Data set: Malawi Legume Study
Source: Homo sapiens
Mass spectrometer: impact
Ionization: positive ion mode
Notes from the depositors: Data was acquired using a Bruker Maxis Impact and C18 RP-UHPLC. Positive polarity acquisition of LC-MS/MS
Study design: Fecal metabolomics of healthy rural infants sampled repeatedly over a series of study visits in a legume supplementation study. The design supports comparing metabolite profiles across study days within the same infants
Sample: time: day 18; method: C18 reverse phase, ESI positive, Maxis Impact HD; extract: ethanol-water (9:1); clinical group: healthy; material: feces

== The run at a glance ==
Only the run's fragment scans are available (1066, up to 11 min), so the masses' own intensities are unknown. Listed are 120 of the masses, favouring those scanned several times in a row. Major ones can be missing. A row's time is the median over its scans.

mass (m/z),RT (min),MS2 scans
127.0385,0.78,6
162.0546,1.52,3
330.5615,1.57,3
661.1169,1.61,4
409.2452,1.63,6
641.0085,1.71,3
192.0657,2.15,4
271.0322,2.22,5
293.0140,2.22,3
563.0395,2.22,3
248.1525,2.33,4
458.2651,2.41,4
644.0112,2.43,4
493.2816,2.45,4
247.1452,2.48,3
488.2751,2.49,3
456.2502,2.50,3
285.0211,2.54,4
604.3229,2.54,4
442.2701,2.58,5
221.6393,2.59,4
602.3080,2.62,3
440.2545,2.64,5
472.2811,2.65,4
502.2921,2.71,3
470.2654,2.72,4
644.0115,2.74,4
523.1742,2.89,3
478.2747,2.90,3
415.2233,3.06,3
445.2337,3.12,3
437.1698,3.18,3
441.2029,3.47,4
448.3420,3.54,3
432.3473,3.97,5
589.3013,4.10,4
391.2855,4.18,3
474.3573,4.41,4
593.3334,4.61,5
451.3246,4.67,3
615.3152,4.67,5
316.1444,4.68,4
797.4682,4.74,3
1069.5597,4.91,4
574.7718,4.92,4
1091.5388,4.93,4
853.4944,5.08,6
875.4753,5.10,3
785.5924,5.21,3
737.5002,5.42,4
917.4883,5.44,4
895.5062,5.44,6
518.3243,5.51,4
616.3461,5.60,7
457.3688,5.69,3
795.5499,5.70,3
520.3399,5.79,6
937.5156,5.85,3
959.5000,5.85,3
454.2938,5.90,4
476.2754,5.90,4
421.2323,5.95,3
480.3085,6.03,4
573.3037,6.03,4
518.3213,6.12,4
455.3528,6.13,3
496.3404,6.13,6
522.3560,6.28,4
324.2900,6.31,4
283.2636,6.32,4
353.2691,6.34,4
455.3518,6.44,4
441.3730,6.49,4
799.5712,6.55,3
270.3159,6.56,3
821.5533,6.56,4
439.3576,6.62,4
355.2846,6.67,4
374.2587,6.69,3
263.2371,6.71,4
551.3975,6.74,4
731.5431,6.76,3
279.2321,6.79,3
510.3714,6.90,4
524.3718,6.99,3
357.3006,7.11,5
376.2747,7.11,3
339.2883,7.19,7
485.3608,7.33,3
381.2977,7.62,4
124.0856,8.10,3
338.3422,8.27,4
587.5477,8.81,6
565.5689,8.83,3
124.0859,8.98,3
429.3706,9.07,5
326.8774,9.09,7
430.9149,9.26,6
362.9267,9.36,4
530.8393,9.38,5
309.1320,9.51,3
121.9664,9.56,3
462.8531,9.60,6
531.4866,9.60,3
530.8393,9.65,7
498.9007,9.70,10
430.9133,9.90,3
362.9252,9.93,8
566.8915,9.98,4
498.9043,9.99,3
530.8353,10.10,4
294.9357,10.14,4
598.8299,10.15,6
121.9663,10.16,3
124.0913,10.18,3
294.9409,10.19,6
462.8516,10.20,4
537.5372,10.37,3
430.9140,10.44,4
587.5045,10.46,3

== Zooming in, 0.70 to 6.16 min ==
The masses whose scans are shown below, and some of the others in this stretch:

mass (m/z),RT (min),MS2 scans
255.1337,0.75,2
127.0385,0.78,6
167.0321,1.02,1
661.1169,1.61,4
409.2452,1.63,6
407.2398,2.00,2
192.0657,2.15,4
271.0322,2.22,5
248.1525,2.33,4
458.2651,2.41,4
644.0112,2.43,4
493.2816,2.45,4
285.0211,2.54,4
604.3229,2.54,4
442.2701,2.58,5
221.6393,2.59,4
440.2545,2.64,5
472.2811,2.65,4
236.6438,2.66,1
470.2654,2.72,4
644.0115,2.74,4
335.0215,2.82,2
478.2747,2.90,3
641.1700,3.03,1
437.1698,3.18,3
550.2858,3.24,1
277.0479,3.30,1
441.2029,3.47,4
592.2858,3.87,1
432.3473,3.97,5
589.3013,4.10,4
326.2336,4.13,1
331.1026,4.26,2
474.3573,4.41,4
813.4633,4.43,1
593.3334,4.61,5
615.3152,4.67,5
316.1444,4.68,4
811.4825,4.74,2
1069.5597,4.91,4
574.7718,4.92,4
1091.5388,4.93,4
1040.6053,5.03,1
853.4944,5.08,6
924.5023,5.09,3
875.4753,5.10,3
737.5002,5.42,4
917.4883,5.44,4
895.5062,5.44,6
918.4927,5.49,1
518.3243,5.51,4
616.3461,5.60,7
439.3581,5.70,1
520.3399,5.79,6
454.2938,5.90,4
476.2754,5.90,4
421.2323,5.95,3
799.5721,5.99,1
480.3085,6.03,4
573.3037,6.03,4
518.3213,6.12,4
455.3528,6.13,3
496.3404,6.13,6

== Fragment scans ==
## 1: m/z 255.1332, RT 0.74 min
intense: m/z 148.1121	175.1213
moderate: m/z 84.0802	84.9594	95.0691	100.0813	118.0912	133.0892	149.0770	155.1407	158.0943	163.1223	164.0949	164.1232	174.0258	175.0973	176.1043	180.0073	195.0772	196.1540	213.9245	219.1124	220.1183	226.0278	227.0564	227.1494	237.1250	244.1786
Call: Tentatively pyrraline, NC(CCCCn1c(C=O)ccc1CO)C(=O)O or a related isomer (C12H18N2O4, [M+H]+). Confidence 0.58.
Possible structures for C12H18N2O4 [M+H]+ (probability): pyrraline, NC(CCCCn1c(C=O)ccc1CO)C(=O)O: 43%; something else: 57%
Peak formulas, by exact mass: m/z 84.0802 C5H10N+; m/z 148.1121 C10H14N+; m/z 163.1223 C10H15N2+; m/z 175.0973 C8H15O4+; m/z 175.1213 C11H15N2+; m/z 195.0772 C9H11N2O3+; m/z 219.1124 C12H15N2O2+

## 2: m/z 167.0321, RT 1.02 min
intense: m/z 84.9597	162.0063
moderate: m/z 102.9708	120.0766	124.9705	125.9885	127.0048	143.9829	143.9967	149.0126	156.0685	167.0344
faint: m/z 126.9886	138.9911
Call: Reads as inorganic or metal-containing ion. Confidence 0.80.

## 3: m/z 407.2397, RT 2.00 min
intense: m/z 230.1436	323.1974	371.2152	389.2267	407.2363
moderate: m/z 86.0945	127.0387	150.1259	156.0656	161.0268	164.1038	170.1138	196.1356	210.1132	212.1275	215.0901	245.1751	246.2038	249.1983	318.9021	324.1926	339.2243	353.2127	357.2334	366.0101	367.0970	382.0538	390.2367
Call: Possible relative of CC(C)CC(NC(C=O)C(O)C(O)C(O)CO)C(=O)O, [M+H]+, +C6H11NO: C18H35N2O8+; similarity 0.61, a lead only. Neutral losses: H2O to 389.2267, 2 H2O to 371.2152.

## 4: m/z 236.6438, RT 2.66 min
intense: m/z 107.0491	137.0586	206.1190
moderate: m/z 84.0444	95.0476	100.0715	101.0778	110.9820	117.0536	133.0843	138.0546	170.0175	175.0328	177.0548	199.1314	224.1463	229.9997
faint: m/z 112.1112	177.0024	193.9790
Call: Unknown.

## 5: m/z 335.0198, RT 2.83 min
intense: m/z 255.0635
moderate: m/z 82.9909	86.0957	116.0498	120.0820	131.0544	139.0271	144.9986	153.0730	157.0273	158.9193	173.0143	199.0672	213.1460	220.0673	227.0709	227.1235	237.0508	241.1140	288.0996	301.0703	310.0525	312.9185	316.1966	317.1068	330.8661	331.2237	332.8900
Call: Best ion formula, uncertain: C15H11O7S+. This scan alone may not settle the call. Confidence 0.76.
Possible structures for C15H10O7S [M+H]+ (probability): Daidzein 4'-sulfate, O=c1c(-c2ccc(OS(=O)(=O)O)cc2)coc2cc(O)ccc12: 11%; [3-(4-hydroxyphenyl)-4-oxochromen-7-yl] hydrogen sulfate, O=c1c(-c2ccc(O)cc2)coc2cc(OS(=O)(=O)O)ccc12: 4%; something else: 85%
Peak formulas, by exact mass: m/z 227.0709 C14H11O3+; m/z 255.0635 C15H11O4+

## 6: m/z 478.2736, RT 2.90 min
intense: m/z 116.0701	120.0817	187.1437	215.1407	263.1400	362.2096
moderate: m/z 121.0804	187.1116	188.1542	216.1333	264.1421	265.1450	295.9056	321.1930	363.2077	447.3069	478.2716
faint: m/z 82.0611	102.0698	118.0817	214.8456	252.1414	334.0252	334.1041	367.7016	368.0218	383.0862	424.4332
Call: Low-mass fragments fit 120.0817 C8H10N+, 116.0701 C5H10NO2+. Often a marker: 120.0817 (phenylalanine immonium); isomers are possible.

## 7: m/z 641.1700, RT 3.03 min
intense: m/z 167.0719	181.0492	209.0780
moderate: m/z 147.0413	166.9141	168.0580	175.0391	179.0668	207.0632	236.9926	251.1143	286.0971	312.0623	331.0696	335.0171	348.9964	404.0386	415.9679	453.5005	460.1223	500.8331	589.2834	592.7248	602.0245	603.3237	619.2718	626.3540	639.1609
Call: Best ion formula, uncertain: C28H33O17+.

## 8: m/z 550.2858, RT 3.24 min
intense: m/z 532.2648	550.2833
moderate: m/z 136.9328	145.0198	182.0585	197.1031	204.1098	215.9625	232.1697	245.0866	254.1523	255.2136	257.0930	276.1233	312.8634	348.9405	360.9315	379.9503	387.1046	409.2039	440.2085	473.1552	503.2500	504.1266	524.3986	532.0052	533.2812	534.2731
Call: Best ion formula, uncertain: C27H45NNaO7S+. Another ion of the same compound would help confirm this.

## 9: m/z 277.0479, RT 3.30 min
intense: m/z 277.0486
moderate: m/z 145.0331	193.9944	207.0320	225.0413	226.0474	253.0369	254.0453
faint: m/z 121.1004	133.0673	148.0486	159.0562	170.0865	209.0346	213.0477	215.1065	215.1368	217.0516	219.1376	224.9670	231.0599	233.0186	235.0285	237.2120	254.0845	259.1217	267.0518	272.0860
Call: Composition C15H10NaO4+; not identified further. Another ion of the same compound would help confirm this.

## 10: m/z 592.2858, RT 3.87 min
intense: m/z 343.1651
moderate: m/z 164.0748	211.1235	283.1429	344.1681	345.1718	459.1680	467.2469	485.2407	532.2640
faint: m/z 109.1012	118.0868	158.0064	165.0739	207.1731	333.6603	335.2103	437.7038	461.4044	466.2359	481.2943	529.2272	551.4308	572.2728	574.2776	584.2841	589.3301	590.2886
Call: Candidate ion formulas, none certain: C27H47NO11P+, score 0.49; C29H42N3O10+, score 0.13.

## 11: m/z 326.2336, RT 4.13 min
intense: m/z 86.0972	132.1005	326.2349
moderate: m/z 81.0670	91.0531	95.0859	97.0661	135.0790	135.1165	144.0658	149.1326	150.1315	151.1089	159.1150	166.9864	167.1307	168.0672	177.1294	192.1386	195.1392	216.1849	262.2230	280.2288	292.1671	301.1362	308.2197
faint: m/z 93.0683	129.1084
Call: Ion C18H32NO4+, likely [M+H]+ of C18H31NO4; structure open. Confidence 0.84.
Possible structures for C18H31NO4 [M+H]+ (probability): N-<9,10-dihydrojasmonoyl>-(S)-isoleucine, CCCCCC1C(=O)CCC1CC(=O)NC(C(=O)O)C(C)CC: 19%; something else: 81%
Peak formulas, by exact mass: m/z 86.0972 C5H12N+; m/z 91.0531 C7H7+; m/z 95.0859 C7H11+; m/z 132.1005 C6H14NO2+; m/z 135.0790 C9H11O+; m/z 135.1165 C10H15+; m/z 144.0658 C6H10NO3+; m/z 149.1326 C11H17+; m/z 192.1386 C12H18NO+; m/z 280.2288 C17H30NO2+; m/z 308.2197 C18H30NO3+; m/z 326.2349 C18H32NO4+ (precursor)

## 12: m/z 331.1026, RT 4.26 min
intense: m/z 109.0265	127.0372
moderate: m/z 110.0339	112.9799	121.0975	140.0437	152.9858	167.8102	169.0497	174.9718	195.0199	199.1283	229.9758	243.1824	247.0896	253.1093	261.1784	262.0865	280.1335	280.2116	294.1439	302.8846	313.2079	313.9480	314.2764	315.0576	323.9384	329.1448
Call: Best ion formula, uncertain: C14H19O9+. Some main peaks are unassigned, so the spectrum may be mixed.

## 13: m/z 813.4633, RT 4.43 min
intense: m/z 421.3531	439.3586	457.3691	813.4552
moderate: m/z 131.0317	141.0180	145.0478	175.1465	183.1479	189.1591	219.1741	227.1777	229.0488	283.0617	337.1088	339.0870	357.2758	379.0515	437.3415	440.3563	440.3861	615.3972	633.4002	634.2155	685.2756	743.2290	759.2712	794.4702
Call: Best ion formula, uncertain: C42H69O15+. Confidence 0.86.
Possible structures for C42H68O15 [M+H]+ (probability): Kudzusaponin SA1, CC1(C)CC2C3=CCC4C5(C)CCC(OC6OC(C(=O)O)C(O)C(O)C6OC6OC(CO)C(O)C(O)C6O)C(C)(CO)C5CCC4(C)C3(C)CCC2(C)C(O)C1O: 14%; something else: 86%
Peak formulas, by exact mass: m/z 141.0180 C6H5O4+; m/z 175.1465 C13H19+; m/z 219.1741 C15H23O+; m/z 227.1777 C17H23+; m/z 229.0488 C13H9O4+; m/z 283.0617 C16H11O5+; m/z 337.1088 C20H17O5+; m/z 339.0870 C19H15O6+; m/z 357.2758 C24H37O2+; m/z 421.3531 C23H49O6+; m/z 437.3415 C30H45O2+; m/z 439.3586 C30H47O2+; m/z 457.3691 C30H49O3+; m/z 615.3972 C29H59O13+; m/z 633.4002 C36H57O9+; m/z 813.4552 C42H69O15+ (precursor)

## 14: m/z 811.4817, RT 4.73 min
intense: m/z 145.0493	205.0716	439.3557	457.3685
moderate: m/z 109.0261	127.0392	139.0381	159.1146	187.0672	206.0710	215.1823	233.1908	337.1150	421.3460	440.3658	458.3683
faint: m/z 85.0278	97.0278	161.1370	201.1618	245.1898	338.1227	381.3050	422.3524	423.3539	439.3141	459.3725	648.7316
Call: Ion C43H71O14+, likely [M+H]+ of C43H70O14; structure open. Confidence 0.89. Likely class: Prenol lipids.
Peak formulas, by exact mass: m/z 85.0278 C4H5O2+; m/z 97.0278 C5H5O2+; m/z 127.0392 C6H7O3+; m/z 139.0381 C7H7O3+; m/z 145.0493 C6H9O4+; m/z 201.1618 C15H21+; m/z 205.0716 C8H13O6+; m/z 233.1908 C16H25O+; m/z 245.1898 C17H25O+; m/z 337.1150 C13H21O10+; m/z 421.3460 C30H45O+; m/z 439.3557 C30H47O2+; m/z 457.3685 C30H49O3+

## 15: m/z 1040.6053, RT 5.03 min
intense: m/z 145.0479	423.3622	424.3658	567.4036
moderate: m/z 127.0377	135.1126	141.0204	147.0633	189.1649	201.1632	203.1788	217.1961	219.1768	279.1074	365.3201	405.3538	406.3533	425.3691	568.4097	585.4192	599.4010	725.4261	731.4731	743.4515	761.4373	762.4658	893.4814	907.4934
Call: Not annotated.

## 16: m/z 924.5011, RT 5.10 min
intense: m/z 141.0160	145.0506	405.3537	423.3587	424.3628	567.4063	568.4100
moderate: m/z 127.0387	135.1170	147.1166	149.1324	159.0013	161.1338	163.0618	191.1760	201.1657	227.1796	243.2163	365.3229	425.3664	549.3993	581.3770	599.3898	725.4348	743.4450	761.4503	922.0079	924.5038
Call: Low-mass fragments fit 149.1324 C11H17+, 147.1166 C11H15+, 135.1170 C10H15+.

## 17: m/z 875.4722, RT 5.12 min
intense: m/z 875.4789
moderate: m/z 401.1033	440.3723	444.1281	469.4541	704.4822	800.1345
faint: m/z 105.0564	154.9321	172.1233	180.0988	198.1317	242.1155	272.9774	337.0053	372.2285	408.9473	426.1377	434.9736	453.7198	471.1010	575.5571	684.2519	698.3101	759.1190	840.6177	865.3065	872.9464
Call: Best ion formula, uncertain: C45H72NaO15+. This scan alone may not settle the call.

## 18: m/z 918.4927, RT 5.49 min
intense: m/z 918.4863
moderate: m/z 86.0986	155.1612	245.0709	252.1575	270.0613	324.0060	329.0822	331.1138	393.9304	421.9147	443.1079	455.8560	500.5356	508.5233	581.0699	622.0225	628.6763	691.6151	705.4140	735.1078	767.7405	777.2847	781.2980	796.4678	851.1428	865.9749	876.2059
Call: Best ion formula, uncertain: C47H74NaO16+. What was isolated is the M+1 isotope of that ion.

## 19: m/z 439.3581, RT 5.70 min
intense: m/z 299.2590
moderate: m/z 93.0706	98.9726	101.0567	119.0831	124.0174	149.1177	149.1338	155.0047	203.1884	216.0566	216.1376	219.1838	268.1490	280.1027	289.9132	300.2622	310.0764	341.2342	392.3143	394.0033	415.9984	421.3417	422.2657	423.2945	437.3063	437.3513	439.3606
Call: Best ion formula, uncertain: C30H47O2+. Some main peaks are unassigned, so the spectrum may be mixed.

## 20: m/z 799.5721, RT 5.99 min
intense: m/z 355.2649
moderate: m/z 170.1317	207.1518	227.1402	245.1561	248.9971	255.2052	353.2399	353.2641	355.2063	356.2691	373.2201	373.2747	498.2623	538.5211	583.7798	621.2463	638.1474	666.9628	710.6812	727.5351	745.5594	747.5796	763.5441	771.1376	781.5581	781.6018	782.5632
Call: Best ion formula, uncertain: C48H79O9+. Confidence 0.69.
Possible structures for C48H78O9 [M+H]+ (probability): CC(CCC(=O)OC1CCC2(C)C(C1)CC(O)C1C2CC(O)C2(C)C(C(C)CCC(=O)O)CCC12)C1CCC2C3C(O)CC4CC(O)CCC4(C)C3CC(O)C12C: 21%; something else: 79%
Peak formulas, by exact mass: m/z 355.2063 C26H27O+; m/z 355.2649 C24H35O2+; m/z 373.2201 C19H33O7+; m/z 373.2747 C24H37O3+; m/z 745.5594 C45H77O8+; m/z 763.5441 C48H75O7+; m/z 781.5581 C48H77O8+

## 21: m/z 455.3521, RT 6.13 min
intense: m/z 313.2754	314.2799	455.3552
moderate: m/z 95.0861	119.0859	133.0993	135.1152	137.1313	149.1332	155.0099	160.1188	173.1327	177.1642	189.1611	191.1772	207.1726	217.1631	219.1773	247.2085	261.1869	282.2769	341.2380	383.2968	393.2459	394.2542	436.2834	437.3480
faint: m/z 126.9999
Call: Composition C30H47O3+; not identified further. Confidence 0.94.
Peak formulas, by exact mass: m/z 95.0861 C7H11+; m/z 119.0859 C9H11+; m/z 137.1313 C10H17+; m/z 149.1332 C11H17+; m/z 173.1327 C13H17+; m/z 177.1642 C13H21+; m/z 207.1726 C14H23O+; m/z 313.2754 C19H37O3+; m/z 455.3552 C30H47O3+ (precursor)

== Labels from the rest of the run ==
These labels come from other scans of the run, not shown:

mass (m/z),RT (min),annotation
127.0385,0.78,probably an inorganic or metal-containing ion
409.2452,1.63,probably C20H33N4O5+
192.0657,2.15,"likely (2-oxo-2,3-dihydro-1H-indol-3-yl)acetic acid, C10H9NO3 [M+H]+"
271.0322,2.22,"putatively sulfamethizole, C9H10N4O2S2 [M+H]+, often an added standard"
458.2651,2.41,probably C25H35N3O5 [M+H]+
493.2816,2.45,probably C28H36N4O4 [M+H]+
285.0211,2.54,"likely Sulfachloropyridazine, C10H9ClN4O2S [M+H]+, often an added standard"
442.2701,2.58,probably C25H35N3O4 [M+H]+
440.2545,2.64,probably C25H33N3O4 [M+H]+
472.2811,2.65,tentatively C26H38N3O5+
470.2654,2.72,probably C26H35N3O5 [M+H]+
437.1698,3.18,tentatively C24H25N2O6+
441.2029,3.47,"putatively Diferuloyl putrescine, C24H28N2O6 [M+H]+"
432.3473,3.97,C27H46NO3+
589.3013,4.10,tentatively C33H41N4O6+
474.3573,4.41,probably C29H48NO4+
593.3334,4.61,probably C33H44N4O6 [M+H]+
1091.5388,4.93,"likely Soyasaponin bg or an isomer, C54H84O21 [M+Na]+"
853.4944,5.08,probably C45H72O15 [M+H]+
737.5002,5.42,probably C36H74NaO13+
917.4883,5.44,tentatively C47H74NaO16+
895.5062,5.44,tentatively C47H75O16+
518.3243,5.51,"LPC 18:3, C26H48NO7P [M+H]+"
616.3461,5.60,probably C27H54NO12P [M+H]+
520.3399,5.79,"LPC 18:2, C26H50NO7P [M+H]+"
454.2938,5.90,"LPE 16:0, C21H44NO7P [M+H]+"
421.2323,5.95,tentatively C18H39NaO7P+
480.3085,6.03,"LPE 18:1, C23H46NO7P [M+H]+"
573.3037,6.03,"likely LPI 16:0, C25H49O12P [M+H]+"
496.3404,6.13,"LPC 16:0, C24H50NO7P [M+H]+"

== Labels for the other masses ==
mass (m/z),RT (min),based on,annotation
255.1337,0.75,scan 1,"tentatively pyrraline or an isomer, C12H18N2O4 [M+H]+"
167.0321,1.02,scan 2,probably an inorganic or metal-containing ion
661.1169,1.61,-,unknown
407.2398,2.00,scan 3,unknown
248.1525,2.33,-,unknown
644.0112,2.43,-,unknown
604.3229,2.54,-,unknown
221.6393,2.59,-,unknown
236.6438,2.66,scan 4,unknown
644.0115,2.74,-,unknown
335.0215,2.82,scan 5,tentatively C15H11O7S+
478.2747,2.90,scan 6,unknown
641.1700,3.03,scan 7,tentatively C28H33O17+
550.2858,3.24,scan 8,tentatively C27H45NNaO7S+
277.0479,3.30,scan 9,probably C15H10NaO4+
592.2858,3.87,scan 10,unknown
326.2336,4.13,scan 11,probably C18H31NO4 [M+H]+
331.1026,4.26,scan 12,tentatively C14H19O9+ (the spectrum may be mixed)
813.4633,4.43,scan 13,tentatively C42H69O15+
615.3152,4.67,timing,probably [M+Na]+ of the molecule that gives 593.3334 (C33H44N4O6)
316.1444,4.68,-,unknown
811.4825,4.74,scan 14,probably C43H70O14 [M+H]+
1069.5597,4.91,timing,probably [M+H]+ of the molecule that gives 1091.5388 (likely Soyasaponin bg or an isomer)
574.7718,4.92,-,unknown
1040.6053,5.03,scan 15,unknown
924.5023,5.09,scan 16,unknown
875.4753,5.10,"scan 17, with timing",probably [M+Na]+ of the molecule that gives 853.4944 (C45H72O15)
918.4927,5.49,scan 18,perhaps an isotope peak of C47H74NaO16+
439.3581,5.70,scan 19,tentatively C30H47O2+ (the spectrum may be mixed)
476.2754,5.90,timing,probably [M+Na]+ of the molecule that gives 454.2938 (LPE 16:0)
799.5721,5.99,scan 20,tentatively C48H79O9+
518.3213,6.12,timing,probably [M+Na]+ of the molecule that gives 496.3404 (LPC 16:0)
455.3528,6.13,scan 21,C30H47O3+

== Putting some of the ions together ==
- At 4.61 min, 2 masses probably come from one molecule, C33H44N4O6: 593.3334 [M+H]+ and 615.3152 [M+Na]+.
- At 4.93 min, 2 masses probably come from one molecule, likely Soyasaponin bg or an isomer (C54H84O21): 1091.5388 [M+Na]+ and 1069.5597 [M+H]+.
- At 5.08 min, 2 masses probably come from one molecule, C45H72O15: 853.4944 [M+H]+ and 875.4753 [M+Na]+.
- At 5.90 min, 2 masses probably come from one molecule, LPE 16:0 (C21H44NO7P): 454.2938 [M+H]+ and 476.2754 [M+Na]+.
- At 6.13 min, 2 masses probably come from one molecule, LPC 16:0 (C24H50NO7P): 496.3404 [M+H]+ and 518.3213 [M+Na]+.